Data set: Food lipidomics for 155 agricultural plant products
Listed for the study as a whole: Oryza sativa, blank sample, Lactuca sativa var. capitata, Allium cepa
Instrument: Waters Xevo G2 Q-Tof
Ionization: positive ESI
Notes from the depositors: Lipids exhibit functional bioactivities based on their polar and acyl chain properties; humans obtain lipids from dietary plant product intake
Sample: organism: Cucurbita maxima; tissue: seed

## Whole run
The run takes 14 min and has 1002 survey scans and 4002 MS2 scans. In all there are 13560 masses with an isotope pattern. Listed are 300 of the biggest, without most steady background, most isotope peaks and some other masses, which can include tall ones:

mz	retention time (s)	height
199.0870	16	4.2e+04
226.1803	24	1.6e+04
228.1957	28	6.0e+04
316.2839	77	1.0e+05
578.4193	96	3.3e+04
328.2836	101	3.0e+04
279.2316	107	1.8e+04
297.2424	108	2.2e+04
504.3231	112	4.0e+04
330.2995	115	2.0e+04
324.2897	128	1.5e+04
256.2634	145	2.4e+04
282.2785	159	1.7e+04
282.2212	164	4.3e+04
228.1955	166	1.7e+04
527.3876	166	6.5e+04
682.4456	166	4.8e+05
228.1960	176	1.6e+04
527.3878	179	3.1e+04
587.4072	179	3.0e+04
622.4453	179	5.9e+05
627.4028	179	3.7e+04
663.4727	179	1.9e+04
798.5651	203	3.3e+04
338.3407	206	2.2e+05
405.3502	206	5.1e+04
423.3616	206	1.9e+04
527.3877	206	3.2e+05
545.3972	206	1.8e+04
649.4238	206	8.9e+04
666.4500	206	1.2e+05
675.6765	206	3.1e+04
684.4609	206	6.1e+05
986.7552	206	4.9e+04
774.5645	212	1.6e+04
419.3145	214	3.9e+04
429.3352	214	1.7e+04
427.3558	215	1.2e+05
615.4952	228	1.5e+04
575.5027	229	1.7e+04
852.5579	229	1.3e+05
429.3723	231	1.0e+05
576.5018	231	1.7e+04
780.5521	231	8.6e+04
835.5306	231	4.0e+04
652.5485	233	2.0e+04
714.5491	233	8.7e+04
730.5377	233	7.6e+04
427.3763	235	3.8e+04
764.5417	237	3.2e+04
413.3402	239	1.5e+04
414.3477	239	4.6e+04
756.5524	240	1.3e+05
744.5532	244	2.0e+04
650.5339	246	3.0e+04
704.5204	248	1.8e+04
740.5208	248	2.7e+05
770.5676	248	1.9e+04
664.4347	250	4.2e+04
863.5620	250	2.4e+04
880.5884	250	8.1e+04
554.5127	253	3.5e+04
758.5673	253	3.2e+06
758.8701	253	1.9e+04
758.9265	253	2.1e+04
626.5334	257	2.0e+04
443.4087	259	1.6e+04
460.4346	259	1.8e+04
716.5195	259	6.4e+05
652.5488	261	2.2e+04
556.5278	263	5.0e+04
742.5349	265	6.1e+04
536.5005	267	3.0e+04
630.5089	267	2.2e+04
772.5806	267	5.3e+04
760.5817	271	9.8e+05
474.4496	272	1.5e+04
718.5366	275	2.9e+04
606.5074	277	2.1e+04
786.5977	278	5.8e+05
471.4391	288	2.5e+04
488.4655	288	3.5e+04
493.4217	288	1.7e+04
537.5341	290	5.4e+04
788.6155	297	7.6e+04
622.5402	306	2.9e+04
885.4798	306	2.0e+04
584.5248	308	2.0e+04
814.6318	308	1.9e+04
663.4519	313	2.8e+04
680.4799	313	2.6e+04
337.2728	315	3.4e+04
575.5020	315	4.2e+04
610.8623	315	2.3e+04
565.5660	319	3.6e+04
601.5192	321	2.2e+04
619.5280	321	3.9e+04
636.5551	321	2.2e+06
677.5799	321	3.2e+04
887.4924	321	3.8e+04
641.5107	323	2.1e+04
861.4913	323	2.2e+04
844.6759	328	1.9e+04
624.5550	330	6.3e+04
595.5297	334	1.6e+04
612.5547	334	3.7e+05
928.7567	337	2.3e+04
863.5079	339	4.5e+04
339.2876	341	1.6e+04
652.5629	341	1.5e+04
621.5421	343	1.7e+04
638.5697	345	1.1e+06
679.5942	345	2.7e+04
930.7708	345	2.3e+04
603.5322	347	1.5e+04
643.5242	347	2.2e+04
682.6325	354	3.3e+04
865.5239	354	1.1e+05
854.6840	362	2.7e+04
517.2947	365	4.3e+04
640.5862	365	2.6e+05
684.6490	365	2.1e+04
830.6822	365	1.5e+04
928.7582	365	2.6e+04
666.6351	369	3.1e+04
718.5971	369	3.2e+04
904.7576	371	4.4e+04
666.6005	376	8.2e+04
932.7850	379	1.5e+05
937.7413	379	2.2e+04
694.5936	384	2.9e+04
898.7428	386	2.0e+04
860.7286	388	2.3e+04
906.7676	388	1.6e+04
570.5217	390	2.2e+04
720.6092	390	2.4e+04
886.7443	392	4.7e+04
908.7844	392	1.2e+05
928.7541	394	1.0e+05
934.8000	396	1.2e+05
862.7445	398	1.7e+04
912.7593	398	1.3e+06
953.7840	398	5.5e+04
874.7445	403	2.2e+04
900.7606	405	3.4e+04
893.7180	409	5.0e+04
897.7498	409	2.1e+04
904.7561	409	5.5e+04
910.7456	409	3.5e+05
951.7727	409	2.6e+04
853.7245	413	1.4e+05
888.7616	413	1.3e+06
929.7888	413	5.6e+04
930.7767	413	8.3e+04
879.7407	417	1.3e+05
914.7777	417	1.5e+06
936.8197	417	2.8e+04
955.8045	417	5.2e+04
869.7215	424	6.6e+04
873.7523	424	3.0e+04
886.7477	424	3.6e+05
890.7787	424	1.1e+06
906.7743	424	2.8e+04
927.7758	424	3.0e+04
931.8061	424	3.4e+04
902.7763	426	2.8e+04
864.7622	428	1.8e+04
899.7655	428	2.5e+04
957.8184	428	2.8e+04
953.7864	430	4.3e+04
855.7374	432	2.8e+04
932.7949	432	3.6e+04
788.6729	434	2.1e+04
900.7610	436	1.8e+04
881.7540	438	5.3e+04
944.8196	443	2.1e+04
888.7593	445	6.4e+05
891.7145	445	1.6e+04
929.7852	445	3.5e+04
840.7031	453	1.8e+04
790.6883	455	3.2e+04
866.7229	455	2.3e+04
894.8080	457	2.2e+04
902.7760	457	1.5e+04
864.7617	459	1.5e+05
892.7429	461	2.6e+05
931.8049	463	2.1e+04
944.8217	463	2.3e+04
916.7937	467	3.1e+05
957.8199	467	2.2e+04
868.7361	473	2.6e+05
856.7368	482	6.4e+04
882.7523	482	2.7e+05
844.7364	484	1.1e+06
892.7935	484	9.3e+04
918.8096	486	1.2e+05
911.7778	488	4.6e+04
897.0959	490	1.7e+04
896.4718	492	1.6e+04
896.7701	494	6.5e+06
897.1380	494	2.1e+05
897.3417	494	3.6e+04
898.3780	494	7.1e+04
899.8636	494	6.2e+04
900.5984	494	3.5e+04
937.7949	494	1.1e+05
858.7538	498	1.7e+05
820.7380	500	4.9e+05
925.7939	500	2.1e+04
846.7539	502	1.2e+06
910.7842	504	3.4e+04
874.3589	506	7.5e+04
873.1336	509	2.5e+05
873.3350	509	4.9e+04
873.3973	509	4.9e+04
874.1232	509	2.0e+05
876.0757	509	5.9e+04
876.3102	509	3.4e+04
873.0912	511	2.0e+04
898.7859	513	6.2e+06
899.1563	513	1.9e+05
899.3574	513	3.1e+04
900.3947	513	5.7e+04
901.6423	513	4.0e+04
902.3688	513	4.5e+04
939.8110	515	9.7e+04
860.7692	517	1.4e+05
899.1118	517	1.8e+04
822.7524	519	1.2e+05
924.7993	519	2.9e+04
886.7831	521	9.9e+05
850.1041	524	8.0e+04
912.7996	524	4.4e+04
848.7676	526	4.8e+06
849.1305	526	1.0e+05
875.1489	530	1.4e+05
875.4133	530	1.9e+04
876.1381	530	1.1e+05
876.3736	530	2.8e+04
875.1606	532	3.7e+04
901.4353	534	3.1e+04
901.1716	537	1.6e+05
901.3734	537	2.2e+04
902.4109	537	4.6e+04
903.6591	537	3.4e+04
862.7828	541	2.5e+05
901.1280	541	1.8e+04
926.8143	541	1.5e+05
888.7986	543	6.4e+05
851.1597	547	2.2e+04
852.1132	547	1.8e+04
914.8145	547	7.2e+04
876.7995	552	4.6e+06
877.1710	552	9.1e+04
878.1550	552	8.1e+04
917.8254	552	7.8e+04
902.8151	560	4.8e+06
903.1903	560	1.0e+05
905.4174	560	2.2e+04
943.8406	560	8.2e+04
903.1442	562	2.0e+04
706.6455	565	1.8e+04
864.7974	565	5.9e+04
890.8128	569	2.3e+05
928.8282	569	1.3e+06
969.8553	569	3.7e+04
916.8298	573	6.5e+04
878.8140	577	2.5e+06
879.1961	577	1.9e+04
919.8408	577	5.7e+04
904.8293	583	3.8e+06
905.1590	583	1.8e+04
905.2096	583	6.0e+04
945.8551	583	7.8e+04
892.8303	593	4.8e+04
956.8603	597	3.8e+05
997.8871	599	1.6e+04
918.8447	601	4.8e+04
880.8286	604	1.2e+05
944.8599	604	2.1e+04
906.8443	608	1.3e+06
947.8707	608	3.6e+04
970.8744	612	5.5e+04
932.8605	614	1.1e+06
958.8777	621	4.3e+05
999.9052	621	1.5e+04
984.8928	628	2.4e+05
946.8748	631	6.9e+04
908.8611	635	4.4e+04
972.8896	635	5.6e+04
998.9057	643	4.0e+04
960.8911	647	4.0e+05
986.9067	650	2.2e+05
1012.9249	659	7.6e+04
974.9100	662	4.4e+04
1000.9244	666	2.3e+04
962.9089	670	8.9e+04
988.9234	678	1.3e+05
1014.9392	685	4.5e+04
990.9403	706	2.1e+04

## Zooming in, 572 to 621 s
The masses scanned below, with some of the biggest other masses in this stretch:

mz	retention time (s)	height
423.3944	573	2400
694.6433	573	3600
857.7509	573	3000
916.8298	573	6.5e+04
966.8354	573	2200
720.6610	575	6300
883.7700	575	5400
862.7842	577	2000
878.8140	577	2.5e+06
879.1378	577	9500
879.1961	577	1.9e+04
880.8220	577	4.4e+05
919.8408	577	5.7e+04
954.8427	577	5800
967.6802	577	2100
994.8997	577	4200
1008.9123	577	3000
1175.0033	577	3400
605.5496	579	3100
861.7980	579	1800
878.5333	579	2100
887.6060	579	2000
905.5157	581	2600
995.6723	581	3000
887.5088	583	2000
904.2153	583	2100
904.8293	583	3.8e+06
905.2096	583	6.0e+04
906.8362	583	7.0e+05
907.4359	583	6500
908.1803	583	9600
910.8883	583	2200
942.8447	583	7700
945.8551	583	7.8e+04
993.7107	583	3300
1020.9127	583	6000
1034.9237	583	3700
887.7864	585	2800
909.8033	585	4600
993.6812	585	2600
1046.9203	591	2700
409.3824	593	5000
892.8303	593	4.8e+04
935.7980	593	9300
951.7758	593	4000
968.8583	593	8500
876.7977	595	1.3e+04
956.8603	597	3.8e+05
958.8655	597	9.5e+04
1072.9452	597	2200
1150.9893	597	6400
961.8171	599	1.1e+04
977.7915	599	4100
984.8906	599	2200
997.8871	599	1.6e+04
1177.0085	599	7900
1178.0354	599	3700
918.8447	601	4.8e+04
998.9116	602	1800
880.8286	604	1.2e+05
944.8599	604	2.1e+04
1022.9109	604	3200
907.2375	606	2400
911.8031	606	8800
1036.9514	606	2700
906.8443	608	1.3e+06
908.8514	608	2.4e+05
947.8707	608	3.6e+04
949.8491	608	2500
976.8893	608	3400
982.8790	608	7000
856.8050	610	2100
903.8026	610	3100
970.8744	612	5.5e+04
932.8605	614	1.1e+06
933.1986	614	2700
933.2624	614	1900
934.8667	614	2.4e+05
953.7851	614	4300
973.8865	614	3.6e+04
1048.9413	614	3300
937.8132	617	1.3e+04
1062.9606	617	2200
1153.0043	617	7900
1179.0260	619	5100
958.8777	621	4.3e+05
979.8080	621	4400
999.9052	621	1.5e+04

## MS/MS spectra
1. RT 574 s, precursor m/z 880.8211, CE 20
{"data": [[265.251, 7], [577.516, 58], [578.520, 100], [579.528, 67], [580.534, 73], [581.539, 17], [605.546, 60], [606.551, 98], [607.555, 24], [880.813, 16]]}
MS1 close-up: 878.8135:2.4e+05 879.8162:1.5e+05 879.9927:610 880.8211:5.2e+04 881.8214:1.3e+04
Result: Composition C55H108NO6+; not identified further. The selected precursor is its M+2 isotope peak.

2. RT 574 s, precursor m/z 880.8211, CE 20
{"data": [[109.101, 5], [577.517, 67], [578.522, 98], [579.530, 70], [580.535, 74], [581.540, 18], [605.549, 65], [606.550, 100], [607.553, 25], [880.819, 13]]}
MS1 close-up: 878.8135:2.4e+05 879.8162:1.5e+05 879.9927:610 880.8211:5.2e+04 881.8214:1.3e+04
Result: Composition C55H108NO6+; not identified further. The selected precursor is its M+2 isotope peak.

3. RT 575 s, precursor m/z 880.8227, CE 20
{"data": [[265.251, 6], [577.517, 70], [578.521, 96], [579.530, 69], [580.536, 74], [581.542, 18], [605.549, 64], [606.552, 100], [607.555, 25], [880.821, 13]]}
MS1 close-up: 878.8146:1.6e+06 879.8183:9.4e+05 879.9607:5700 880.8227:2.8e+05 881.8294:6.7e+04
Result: Composition C55H108NO6+; not identified further. The selected precursor is its M+2 isotope peak.

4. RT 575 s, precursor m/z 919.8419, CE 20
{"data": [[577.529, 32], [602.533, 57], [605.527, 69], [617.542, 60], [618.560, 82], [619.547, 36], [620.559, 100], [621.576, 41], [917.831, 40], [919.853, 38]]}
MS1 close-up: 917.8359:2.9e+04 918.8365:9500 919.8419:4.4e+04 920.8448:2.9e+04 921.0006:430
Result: Composition C57H111N2O6+; not identified further. Another ion of the same compound would help confirm this. Confidence 0.97.
Peaks:
  577.529 = C36H69N2O3+
  602.533 = C35H72NO6+
  605.527 = C37H69N2O4+
  617.542 = C35H73N2O6+
  618.560 = C40H74O4+•
  620.559 = C39H74NO4+
  919.853 = C57H111N2O6+ precursor

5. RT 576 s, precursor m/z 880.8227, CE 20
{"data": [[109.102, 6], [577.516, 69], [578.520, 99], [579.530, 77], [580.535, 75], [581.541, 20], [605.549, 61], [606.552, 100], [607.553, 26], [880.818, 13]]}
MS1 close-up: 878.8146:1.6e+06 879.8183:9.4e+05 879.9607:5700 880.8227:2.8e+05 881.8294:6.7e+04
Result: Composition C55H108NO6+; not identified further. The selected precursor is its M+2 isotope peak.

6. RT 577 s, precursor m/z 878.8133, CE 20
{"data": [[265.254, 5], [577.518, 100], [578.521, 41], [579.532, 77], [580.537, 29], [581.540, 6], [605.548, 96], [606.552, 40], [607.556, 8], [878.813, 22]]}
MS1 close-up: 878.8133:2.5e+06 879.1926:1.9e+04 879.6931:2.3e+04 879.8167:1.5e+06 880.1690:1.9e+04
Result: triacylglycerol; TG 52:1; C55H104O6; [M+NH4]+.
Peaks:
  265.254 = C18H33O+
  577.518 = C37H69O4+
  579.532 = C37H71O4+
  605.548 = C39H73O4+
  878.813 = C55H108NO6+ precursor

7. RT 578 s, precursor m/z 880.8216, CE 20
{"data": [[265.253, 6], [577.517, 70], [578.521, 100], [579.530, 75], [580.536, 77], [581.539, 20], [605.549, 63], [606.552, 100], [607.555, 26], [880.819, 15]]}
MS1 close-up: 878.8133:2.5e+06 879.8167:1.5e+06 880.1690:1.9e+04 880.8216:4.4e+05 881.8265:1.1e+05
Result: Composition C55H108NO6+; not identified further. The selected precursor is its M+2 isotope peak.

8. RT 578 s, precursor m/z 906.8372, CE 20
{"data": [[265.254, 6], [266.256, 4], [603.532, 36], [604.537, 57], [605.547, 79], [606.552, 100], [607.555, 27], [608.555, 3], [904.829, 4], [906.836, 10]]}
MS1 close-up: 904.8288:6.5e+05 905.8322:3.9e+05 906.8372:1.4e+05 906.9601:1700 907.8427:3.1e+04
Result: Composition C57H110NO6+; not identified further. The selected precursor is its M+2 isotope peak.

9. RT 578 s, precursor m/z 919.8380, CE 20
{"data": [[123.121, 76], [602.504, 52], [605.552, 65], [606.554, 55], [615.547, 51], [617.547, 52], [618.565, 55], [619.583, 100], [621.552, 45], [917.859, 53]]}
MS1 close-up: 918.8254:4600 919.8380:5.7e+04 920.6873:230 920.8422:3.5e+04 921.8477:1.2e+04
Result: Composition C57H111N2O6+; not identified further. Another ion of the same compound would help confirm this. Confidence 0.93.
Peaks:
  605.552 = C39H73O4+
  618.565 = C36H76NO6+
  621.552 = C38H73N2O4+

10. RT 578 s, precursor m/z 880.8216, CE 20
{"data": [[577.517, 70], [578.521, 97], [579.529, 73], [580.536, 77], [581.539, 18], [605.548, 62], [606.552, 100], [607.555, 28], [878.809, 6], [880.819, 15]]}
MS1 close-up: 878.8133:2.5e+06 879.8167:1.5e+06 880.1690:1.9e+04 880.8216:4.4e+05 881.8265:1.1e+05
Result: Composition C55H108NO6+; not identified further. The selected precursor is its M+2 isotope peak.

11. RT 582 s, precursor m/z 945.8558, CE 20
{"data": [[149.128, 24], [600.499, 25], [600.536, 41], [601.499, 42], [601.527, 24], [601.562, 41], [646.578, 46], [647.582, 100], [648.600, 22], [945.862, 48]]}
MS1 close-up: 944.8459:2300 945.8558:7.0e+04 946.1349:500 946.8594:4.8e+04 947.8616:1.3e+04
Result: Composition C59H113N2O6+; not identified further. Another ion of the same compound would help confirm this. Confidence 0.96.
Peaks:
  149.128 = C6H17N2O2+
  600.536 = C39H70NO3+
  646.578 = C41H76NO4+
  647.582 = C41H77NO4+•
  945.862 = C59H113N2O6+ precursor

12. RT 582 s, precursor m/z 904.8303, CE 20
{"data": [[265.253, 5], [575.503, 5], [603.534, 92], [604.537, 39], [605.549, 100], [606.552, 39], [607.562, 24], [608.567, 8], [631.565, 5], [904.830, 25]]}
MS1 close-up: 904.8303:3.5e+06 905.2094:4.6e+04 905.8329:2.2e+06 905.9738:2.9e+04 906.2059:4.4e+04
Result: [M+NH4]+ of TG 54:2, C57H106O6 (rule-based lipid annotation).
Peaks:
  265.253 = C18H33O+
  575.503 = C37H67O4+
  603.534 = C39H71O4+
  605.549 = C39H73O4+
  607.562 = C39H75O4+
  631.565 = C41H75O4+
  904.830 = C57H110NO6+ precursor

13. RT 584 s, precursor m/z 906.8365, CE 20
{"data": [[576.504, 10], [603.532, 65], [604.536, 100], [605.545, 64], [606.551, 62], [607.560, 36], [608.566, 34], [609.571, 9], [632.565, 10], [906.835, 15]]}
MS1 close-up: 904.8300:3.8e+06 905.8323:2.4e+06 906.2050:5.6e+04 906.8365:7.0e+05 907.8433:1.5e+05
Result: Composition C57H110NO6+; not identified further. The selected precursor is its M+2 isotope peak.

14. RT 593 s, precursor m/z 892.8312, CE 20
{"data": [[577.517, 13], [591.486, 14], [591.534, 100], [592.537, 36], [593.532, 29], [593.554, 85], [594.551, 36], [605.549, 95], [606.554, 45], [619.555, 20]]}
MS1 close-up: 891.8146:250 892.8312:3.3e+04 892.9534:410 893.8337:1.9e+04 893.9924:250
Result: Composition C56H110NO6+; not identified further. Confidence 1.00. Class: Glycerolipids.
Peaks:
  577.517 = C37H69O4+
  591.534 = C38H71O4+
  593.554 = C38H73O4+
  605.549 = C39H73O4+
  619.555 = C39H73NO4+•

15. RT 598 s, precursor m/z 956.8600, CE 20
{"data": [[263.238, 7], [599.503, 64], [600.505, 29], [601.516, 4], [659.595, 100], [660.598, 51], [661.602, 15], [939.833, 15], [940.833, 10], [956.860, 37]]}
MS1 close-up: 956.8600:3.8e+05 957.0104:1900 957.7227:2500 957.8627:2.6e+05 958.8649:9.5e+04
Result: triacylglycerol; TG 58:4; C61H110O6; [M+NH4]+.
Peaks:
  263.238 = C18H31O+
  599.503 = C39H67O4+
  659.595 = C43H79O4+
  939.833 = C61H111O6+ (loss of NH3)
  940.833 = C60H110NO6+ (loss of CH4)
  956.860 = C61H114NO6+ precursor

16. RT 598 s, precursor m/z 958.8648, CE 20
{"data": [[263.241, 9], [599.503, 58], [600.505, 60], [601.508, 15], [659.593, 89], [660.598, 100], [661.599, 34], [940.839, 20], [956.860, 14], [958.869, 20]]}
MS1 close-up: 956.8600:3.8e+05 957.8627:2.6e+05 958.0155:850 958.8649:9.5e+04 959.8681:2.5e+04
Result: Composition C61H114NO6+; not identified further. Confidence 0.94. Class: Glycerolipids. The selected precursor is its M+2 isotope peak.

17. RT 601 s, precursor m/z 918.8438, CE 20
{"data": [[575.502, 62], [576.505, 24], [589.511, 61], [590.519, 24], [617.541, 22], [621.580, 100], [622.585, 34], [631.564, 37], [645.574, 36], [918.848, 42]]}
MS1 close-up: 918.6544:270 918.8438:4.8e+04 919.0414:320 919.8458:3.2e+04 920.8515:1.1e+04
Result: Composition C58H112NO6+; not identified further. Confidence 0.93. Class: Glycerolipids. This scan alone may not settle the call.
Peaks:
  575.502 = C37H67O4+
  617.541 = C39H71NO4+•
  621.580 = C40H77O4+
  631.564 = C41H75O4+
  645.574 = C41H75NO4+•
  918.848 = C58H112NO6+ precursor

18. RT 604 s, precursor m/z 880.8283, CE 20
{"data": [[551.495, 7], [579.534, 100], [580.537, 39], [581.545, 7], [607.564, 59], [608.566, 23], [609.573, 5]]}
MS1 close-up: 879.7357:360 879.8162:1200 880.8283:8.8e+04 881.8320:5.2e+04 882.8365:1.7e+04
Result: Best ion formula, uncertain: C55H110NO6+. Confidence 0.59.
Peaks:
  579.534 = C37H71O4+
  607.564 = C39H75O4+

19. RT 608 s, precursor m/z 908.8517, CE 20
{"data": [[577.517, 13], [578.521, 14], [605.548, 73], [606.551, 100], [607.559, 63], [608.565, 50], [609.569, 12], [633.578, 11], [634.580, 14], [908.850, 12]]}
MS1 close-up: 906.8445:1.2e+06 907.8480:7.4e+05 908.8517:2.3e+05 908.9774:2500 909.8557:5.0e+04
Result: Composition C57H112NO6+; not identified further. The selected precursor is its M+2 isotope peak.

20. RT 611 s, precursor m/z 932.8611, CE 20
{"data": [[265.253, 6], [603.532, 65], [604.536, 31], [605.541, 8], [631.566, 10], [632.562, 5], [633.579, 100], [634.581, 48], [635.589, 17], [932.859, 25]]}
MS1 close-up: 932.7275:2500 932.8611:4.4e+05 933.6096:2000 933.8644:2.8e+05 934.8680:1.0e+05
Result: Composition C59H114NO6+; not identified further. Confidence 1.00. Class: Glycerolipids.
Peaks:
  265.253 = C18H33O+
  603.532 = C39H71O4+
  631.566 = C41H75O4+
  632.562 = C40H74NO4+
  633.579 = C41H77O4+
  932.859 = C59H114NO6+ precursor

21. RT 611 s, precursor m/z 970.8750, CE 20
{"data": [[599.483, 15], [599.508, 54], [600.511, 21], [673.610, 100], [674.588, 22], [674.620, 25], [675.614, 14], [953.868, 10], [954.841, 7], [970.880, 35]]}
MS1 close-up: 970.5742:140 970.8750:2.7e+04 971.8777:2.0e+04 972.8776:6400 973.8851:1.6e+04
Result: Lipid: TG 59:4 (C62H112O6, [M+NH4]+).
Peaks:
  599.508 = C39H67O4+
  673.610 = C44H81O4+
  674.588 = C43H78O5+•
  674.620 = C44H82O4+•
  675.614 = C43H81NO4+•
  970.880 = C62H116NO6+ precursor

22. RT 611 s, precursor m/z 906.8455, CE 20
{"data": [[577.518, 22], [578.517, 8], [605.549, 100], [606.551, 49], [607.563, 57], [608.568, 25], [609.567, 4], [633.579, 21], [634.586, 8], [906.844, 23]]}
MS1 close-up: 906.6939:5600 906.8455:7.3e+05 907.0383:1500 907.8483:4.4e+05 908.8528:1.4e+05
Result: triacylglycerol; TG 54:1; C57H108O6; [M+NH4]+.
Peaks:
  577.518 = C37H69O4+
  578.517 = C36H68NO4+
  605.549 = C39H73O4+
  607.563 = C39H75O4+
  633.579 = C41H77O4+
  906.844 = C57H112NO6+ precursor

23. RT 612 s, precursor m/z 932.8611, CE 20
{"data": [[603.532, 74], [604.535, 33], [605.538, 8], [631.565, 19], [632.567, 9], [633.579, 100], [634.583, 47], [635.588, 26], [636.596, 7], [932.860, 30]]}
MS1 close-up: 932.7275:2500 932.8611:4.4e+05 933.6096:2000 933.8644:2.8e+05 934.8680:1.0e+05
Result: Composition C59H114NO6+; not identified further. Confidence 1.00. Class: Glycerolipids.
Peaks:
  603.532 = C39H71O4+
  631.565 = C41H75O4+
  633.579 = C41H77O4+
  636.596 = C40H78NO4+
  932.860 = C59H114NO6+ precursor

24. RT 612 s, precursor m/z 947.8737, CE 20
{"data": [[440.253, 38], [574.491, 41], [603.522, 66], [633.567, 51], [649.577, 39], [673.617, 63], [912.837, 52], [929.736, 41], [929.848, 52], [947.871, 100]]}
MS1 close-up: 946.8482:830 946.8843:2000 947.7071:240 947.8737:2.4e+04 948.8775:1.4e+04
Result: Composition C59H115N2O6+; not identified further. Another ion of the same compound would help confirm this. Confidence 0.91.
Peaks:
  603.522 = C38H69NO4+•
  633.567 = C40H75NO4+•
  649.577 = C41H77O5+
  673.617 = C44H81O4+
  912.837 = C59H110NO5+ (loss of H2O + NH3)
  947.871 = C59H115N2O6+ precursor

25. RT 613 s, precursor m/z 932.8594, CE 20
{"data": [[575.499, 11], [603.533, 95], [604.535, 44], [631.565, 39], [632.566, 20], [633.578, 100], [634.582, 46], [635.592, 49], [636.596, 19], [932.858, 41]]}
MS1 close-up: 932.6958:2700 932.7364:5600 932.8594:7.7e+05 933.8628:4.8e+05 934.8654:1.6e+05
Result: triacylglycerol; TG 56:2; C59H110O6; [M+NH4]+.
Peaks:
  575.499 = C37H67O4+
  603.533 = C39H71O4+
  631.565 = C41H75O4+
  633.578 = C41H77O4+
  932.858 = C59H114NO6+ precursor

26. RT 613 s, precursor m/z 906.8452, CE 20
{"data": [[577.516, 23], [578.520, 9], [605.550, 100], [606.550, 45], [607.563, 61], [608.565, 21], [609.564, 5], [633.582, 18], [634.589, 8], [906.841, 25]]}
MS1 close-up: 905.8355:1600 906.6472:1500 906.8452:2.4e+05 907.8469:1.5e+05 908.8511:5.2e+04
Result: Composition C57H112NO6+; not identified further. Confidence 1.00. Class: Glycerolipids.
Peaks:
  577.516 = C37H69O4+
  605.550 = C39H73O4+
  607.563 = C39H75O4+
  633.582 = C41H77O4+
  906.841 = C57H112NO6+ precursor

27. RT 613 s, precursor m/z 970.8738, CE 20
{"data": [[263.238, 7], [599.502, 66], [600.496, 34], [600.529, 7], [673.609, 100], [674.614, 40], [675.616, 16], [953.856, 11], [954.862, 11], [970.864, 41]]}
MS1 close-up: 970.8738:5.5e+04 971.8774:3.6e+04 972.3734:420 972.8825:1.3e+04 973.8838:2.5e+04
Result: Composition C62H116NO6+; not identified further. Confidence 0.99. Class: Glycerolipids.
Peaks:
  263.238 = C18H31O+
  599.502 = C39H67O4+
  600.496 = C38H66NO4+
  673.609 = C44H81O4+
  953.856 = C62H113O6+ (loss of NH3)
  954.862 = C62H114O6+•

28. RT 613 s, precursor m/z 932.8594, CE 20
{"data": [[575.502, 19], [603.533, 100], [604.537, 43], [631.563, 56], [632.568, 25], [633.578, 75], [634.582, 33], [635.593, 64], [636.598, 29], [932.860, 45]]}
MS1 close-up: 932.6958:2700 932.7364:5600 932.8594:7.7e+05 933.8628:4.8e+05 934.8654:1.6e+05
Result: Lipid: TG 56:2 (C59H110O6, [M+NH4]+).
Peaks:
  575.502 = C37H67O4+
  603.533 = C39H71O4+
  631.563 = C41H75O4+
  633.578 = C41H77O4+
  635.593 = C41H79O4+
  932.860 = C59H114NO6+ precursor

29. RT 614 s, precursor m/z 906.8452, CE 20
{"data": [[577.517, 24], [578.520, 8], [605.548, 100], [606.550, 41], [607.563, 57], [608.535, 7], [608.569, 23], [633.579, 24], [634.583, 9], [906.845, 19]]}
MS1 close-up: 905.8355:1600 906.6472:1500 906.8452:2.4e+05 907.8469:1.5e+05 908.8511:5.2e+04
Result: Composition C57H112NO6+; not identified further. Confidence 1.00. Class: Glycerolipids.
Peaks:
  577.517 = C37H69O4+
  605.548 = C39H73O4+
  607.563 = C39H75O4+
  633.579 = C41H77O4+
  906.845 = C57H112NO6+ precursor

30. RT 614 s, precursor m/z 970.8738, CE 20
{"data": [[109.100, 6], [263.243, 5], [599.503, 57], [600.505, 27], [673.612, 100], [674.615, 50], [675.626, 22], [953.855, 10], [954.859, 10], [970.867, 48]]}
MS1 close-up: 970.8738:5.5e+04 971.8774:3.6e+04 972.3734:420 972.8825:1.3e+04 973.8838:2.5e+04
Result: triacylglycerol; TG 59:4; C62H112O6; [M+NH4]+. Sum composition; the individual chains are not resolved.
Peaks:
  109.100 = C8H13+
  599.503 = C39H67O4+
  673.612 = C44H81O4+
  675.626 = C44H83O4+
  953.855 = C62H113O6+ (loss of NH3)
  954.859 = C62H114O6+•

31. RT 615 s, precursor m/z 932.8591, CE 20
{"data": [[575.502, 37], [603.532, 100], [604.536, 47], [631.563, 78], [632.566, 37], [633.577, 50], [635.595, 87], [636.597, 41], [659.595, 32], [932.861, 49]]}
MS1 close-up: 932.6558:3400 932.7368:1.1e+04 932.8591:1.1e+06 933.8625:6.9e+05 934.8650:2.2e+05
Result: Composition C59H114NO6+; not identified further. Confidence 0.99. Class: Glycerolipids.
Peaks:
  575.502 = C37H67O4+
  603.532 = C39H71O4+
  631.563 = C41H75O4+
  633.577 = C41H77O4+
  635.595 = C41H79O4+
  659.595 = C43H79O4+
  932.861 = C59H114NO6+ precursor

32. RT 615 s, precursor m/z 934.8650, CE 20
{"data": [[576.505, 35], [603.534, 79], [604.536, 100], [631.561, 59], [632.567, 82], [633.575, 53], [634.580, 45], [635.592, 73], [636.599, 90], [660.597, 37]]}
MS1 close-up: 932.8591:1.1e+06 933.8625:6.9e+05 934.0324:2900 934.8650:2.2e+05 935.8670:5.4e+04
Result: Composition C59H114NO6+; not identified further. The selected precursor is its M+2 isotope peak.

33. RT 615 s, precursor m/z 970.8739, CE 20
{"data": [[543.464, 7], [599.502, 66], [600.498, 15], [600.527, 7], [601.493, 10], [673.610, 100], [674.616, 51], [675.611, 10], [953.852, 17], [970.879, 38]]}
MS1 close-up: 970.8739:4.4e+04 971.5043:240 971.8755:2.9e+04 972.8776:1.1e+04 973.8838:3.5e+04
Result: Lipid: TG 59:4 (C62H112O6, [M+NH4]+).
Peaks:
  543.464 = C32H63O6+
  599.502 = C39H67O4+
  600.498 = C38H66NO4+
  673.610 = C44H81O4+
  674.616 = C44H82O4+•
  953.852 = C62H113O6+ (loss of NH3)
  970.879 = C62H116NO6+ precursor

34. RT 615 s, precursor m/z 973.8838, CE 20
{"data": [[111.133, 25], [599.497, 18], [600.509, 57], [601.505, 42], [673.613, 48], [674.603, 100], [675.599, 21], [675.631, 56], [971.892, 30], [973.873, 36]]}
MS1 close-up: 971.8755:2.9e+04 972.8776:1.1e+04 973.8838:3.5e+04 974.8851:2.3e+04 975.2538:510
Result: Composition C61H117N2O6+; not identified further. Another ion of the same compound would help confirm this. Confidence 0.93.
Peaks:
  599.497 = C34H67N2O6+
  601.505 = C38H67NO4+•
  675.599 = C42H79N2O4+
  675.631 = C44H83O4+

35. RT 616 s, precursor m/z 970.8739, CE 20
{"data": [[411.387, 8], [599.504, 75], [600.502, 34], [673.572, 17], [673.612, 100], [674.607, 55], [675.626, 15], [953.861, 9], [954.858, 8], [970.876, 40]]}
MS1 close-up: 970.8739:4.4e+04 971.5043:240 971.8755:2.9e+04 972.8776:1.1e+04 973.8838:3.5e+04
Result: Composition C62H116NO6+; not identified further. Confidence 0.99. Class: Glycerolipids.
Peaks:
  599.504 = C39H67O4+
  600.502 = C38H66NO4+
  673.572 = C43H77O5+
  673.612 = C44H81O4+
  674.607 = C43H80NO4+
  675.626 = C44H83O4+
  970.876 = C62H116NO6+ precursor

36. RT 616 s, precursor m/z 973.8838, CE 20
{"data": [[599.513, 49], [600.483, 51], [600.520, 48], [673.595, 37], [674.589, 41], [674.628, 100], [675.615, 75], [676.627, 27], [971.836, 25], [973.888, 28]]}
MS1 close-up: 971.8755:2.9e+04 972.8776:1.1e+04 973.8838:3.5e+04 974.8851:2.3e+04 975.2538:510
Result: Composition C61H117N2O6+; not identified further. Another ion of the same compound would help confirm this. Confidence 0.97.
Peaks:
  600.520 = C35H70NO6+
  674.589 = C43H78O5+•
  674.628 = C40H84NO6+
  675.615 = C43H81NO4+•
  676.627 = C43H82NO4+
  973.888 = C61H117N2O6+ precursor

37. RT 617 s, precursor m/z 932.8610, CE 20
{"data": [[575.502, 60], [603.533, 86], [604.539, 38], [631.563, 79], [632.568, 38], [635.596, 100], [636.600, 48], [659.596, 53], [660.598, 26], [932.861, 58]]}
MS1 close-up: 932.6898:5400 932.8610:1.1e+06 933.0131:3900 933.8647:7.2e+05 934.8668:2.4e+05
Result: Lipid: TG 56:2 (C59H110O6, [M+NH4]+).
Peaks:
  575.502 = C37H67O4+
  603.533 = C39H71O4+
  631.563 = C41H75O4+
  635.596 = C41H79O4+
  659.596 = C43H79O4+
  932.861 = C59H114NO6+ precursor

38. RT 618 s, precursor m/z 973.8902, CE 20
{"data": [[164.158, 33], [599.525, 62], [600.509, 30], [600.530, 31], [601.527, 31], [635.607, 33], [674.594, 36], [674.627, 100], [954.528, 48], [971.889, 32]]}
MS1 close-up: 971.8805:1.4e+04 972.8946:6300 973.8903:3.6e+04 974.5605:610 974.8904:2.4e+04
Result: Composition C61H117N2O6+; not identified further. Another ion of the same compound would help confirm this. Confidence 0.97.
Peaks:
  599.525 = C36H71O6+
  635.607 = C40H79N2O3+
  674.594 = C42H78N2O4+•
  674.627 = C40H84NO6+

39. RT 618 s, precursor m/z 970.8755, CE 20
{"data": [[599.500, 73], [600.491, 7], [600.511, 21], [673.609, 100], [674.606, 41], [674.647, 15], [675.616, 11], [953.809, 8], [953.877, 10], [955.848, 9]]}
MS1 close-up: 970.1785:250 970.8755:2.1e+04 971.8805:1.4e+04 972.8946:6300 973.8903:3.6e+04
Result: Composition C62H116NO6+; not identified further. Confidence 0.99. Class: Glycerolipids.
Peaks:
  599.500 = C39H67O4+
  600.511 = C39H68O4+•
  673.609 = C44H81O4+
  674.606 = C43H80NO4+
  674.647 = C44H84NO3+
  675.616 = C43H81NO4+•

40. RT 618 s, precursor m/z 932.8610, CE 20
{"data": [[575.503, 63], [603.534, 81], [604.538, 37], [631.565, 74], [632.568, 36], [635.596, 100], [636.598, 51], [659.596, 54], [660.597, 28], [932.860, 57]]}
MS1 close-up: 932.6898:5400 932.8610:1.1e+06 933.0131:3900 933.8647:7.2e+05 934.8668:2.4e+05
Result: Composition C59H114NO6+; not identified further. Confidence 1.00. Class: Glycerolipids.
Peaks:
  575.503 = C37H67O4+
  603.534 = C39H71O4+
  631.565 = C41H75O4+
  635.596 = C41H79O4+
  659.596 = C43H79O4+
  660.597 = C42H78NO4+
  932.860 = C59H114NO6+ precursor

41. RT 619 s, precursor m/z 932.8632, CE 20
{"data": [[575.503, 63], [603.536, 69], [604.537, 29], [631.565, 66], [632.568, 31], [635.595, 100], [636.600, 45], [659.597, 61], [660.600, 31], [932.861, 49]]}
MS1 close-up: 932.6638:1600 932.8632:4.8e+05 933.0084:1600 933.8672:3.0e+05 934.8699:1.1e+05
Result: Composition C59H114NO6+; not identified further. Confidence 1.00. Class: Glycerolipids.
Peaks:
  575.503 = C37H67O4+
  603.536 = C39H71O4+
  631.565 = C41H75O4+
  635.595 = C41H79O4+
  659.597 = C43H79O4+
  932.861 = C59H114NO6+ precursor

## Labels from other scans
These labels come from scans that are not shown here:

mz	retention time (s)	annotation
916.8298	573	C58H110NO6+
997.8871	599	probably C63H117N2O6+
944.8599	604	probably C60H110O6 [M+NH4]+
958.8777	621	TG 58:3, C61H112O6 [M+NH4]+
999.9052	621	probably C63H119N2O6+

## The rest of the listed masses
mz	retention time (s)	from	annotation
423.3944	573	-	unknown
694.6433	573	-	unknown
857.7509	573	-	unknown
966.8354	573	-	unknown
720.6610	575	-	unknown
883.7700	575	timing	probably [M+Na]+ of the molecule that gives 878.8140 (TG 52:1)
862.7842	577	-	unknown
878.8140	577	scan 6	TG 52:1, C55H104O6 [M+NH4]+
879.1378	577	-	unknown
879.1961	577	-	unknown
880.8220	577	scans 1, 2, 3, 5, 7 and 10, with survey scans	probably an isotope peak of 878.8140
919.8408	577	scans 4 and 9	probably C57H111N2O6+
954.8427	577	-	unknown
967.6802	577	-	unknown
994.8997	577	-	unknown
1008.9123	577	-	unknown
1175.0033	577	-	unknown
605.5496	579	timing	probably an in-source fragment of the molecule that gives 878.8140 (TG 52:1)
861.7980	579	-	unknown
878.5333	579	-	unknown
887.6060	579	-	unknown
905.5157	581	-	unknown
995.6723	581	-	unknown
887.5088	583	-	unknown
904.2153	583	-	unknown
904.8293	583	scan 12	TG 54:2, C57H106O6 [M+NH4]+
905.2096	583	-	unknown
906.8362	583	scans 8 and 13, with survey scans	probably an isotope peak of 904.8293
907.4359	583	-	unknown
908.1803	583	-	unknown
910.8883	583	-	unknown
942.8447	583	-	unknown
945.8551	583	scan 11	probably C59H113N2O6+
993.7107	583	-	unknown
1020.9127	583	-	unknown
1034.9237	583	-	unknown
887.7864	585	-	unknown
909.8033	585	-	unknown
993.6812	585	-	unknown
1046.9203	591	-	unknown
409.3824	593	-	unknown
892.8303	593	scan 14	C56H110NO6+
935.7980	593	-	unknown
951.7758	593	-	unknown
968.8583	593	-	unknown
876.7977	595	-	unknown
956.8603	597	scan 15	TG 58:4, C61H110O6 [M+NH4]+
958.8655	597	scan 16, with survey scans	probably an isotope peak of 956.8603
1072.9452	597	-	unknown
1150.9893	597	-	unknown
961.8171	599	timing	probably [M+Na]+ of the molecule that gives 956.8603 (TG 58:4)
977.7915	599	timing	probably [M+K]+ of the molecule that gives 956.8603 (TG 58:4)
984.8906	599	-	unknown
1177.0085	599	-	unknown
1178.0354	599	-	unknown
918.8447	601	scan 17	probably C58H112NO6+
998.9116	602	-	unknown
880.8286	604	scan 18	tentatively C55H110NO6+
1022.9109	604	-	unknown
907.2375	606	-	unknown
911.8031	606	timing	probably [M+Na]+ of the molecule that gives 906.8443 (TG 54:1)
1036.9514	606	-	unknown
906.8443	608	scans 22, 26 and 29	TG 54:1, C57H108O6 [M+NH4]+
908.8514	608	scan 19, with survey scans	probably an isotope peak of 906.8443
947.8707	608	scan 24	probably C59H115N2O6+
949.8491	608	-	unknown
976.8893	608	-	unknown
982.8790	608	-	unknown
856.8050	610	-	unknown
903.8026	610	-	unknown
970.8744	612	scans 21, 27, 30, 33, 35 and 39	TG 59:4, C62H112O6 [M+NH4]+
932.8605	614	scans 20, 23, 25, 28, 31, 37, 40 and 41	TG 56:2, C59H110O6 [M+NH4]+
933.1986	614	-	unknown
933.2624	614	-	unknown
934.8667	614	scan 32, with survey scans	probably an isotope peak of 932.8605
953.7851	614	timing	probably [M+K]+ of the molecule that gives 932.8605 (TG 56:2)
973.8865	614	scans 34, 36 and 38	probably C61H117N2O6+
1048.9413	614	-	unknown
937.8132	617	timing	probably [M+Na]+ of the molecule that gives 932.8605 (TG 56:2)
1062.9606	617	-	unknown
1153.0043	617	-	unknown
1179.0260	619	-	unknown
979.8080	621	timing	probably [M+K]+ of the molecule that gives 958.8777 (TG 58:3)

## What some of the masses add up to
- At 577 s, 3 masses probably come from one molecule, TG 52:1 (C55H104O6): 878.8140 [M+NH4]+, 883.7700 [M+Na]+ and 605.5496 fragment.
- At 597 s, 3 masses probably come from one molecule, TG 58:4 (C61H110O6): 956.8603 [M+NH4]+, 961.8171 [M+Na]+ and 977.7915 [M+K]+.
- At 608 s, 2 masses probably come from one molecule, TG 54:1 (C57H108O6): 906.8443 [M+NH4]+ and 911.8031 [M+Na]+.
- At 614 s, 3 masses probably come from one molecule, TG 56:2 (C59H110O6): 932.8605 [M+NH4]+, 937.8132 [M+Na]+ and 953.7851 [M+K]+.
- At 621 s, 2 masses probably come from one molecule, TG 58:3 (C61H112O6): 958.8777 [M+NH4]+ and 979.8080 [M+K]+.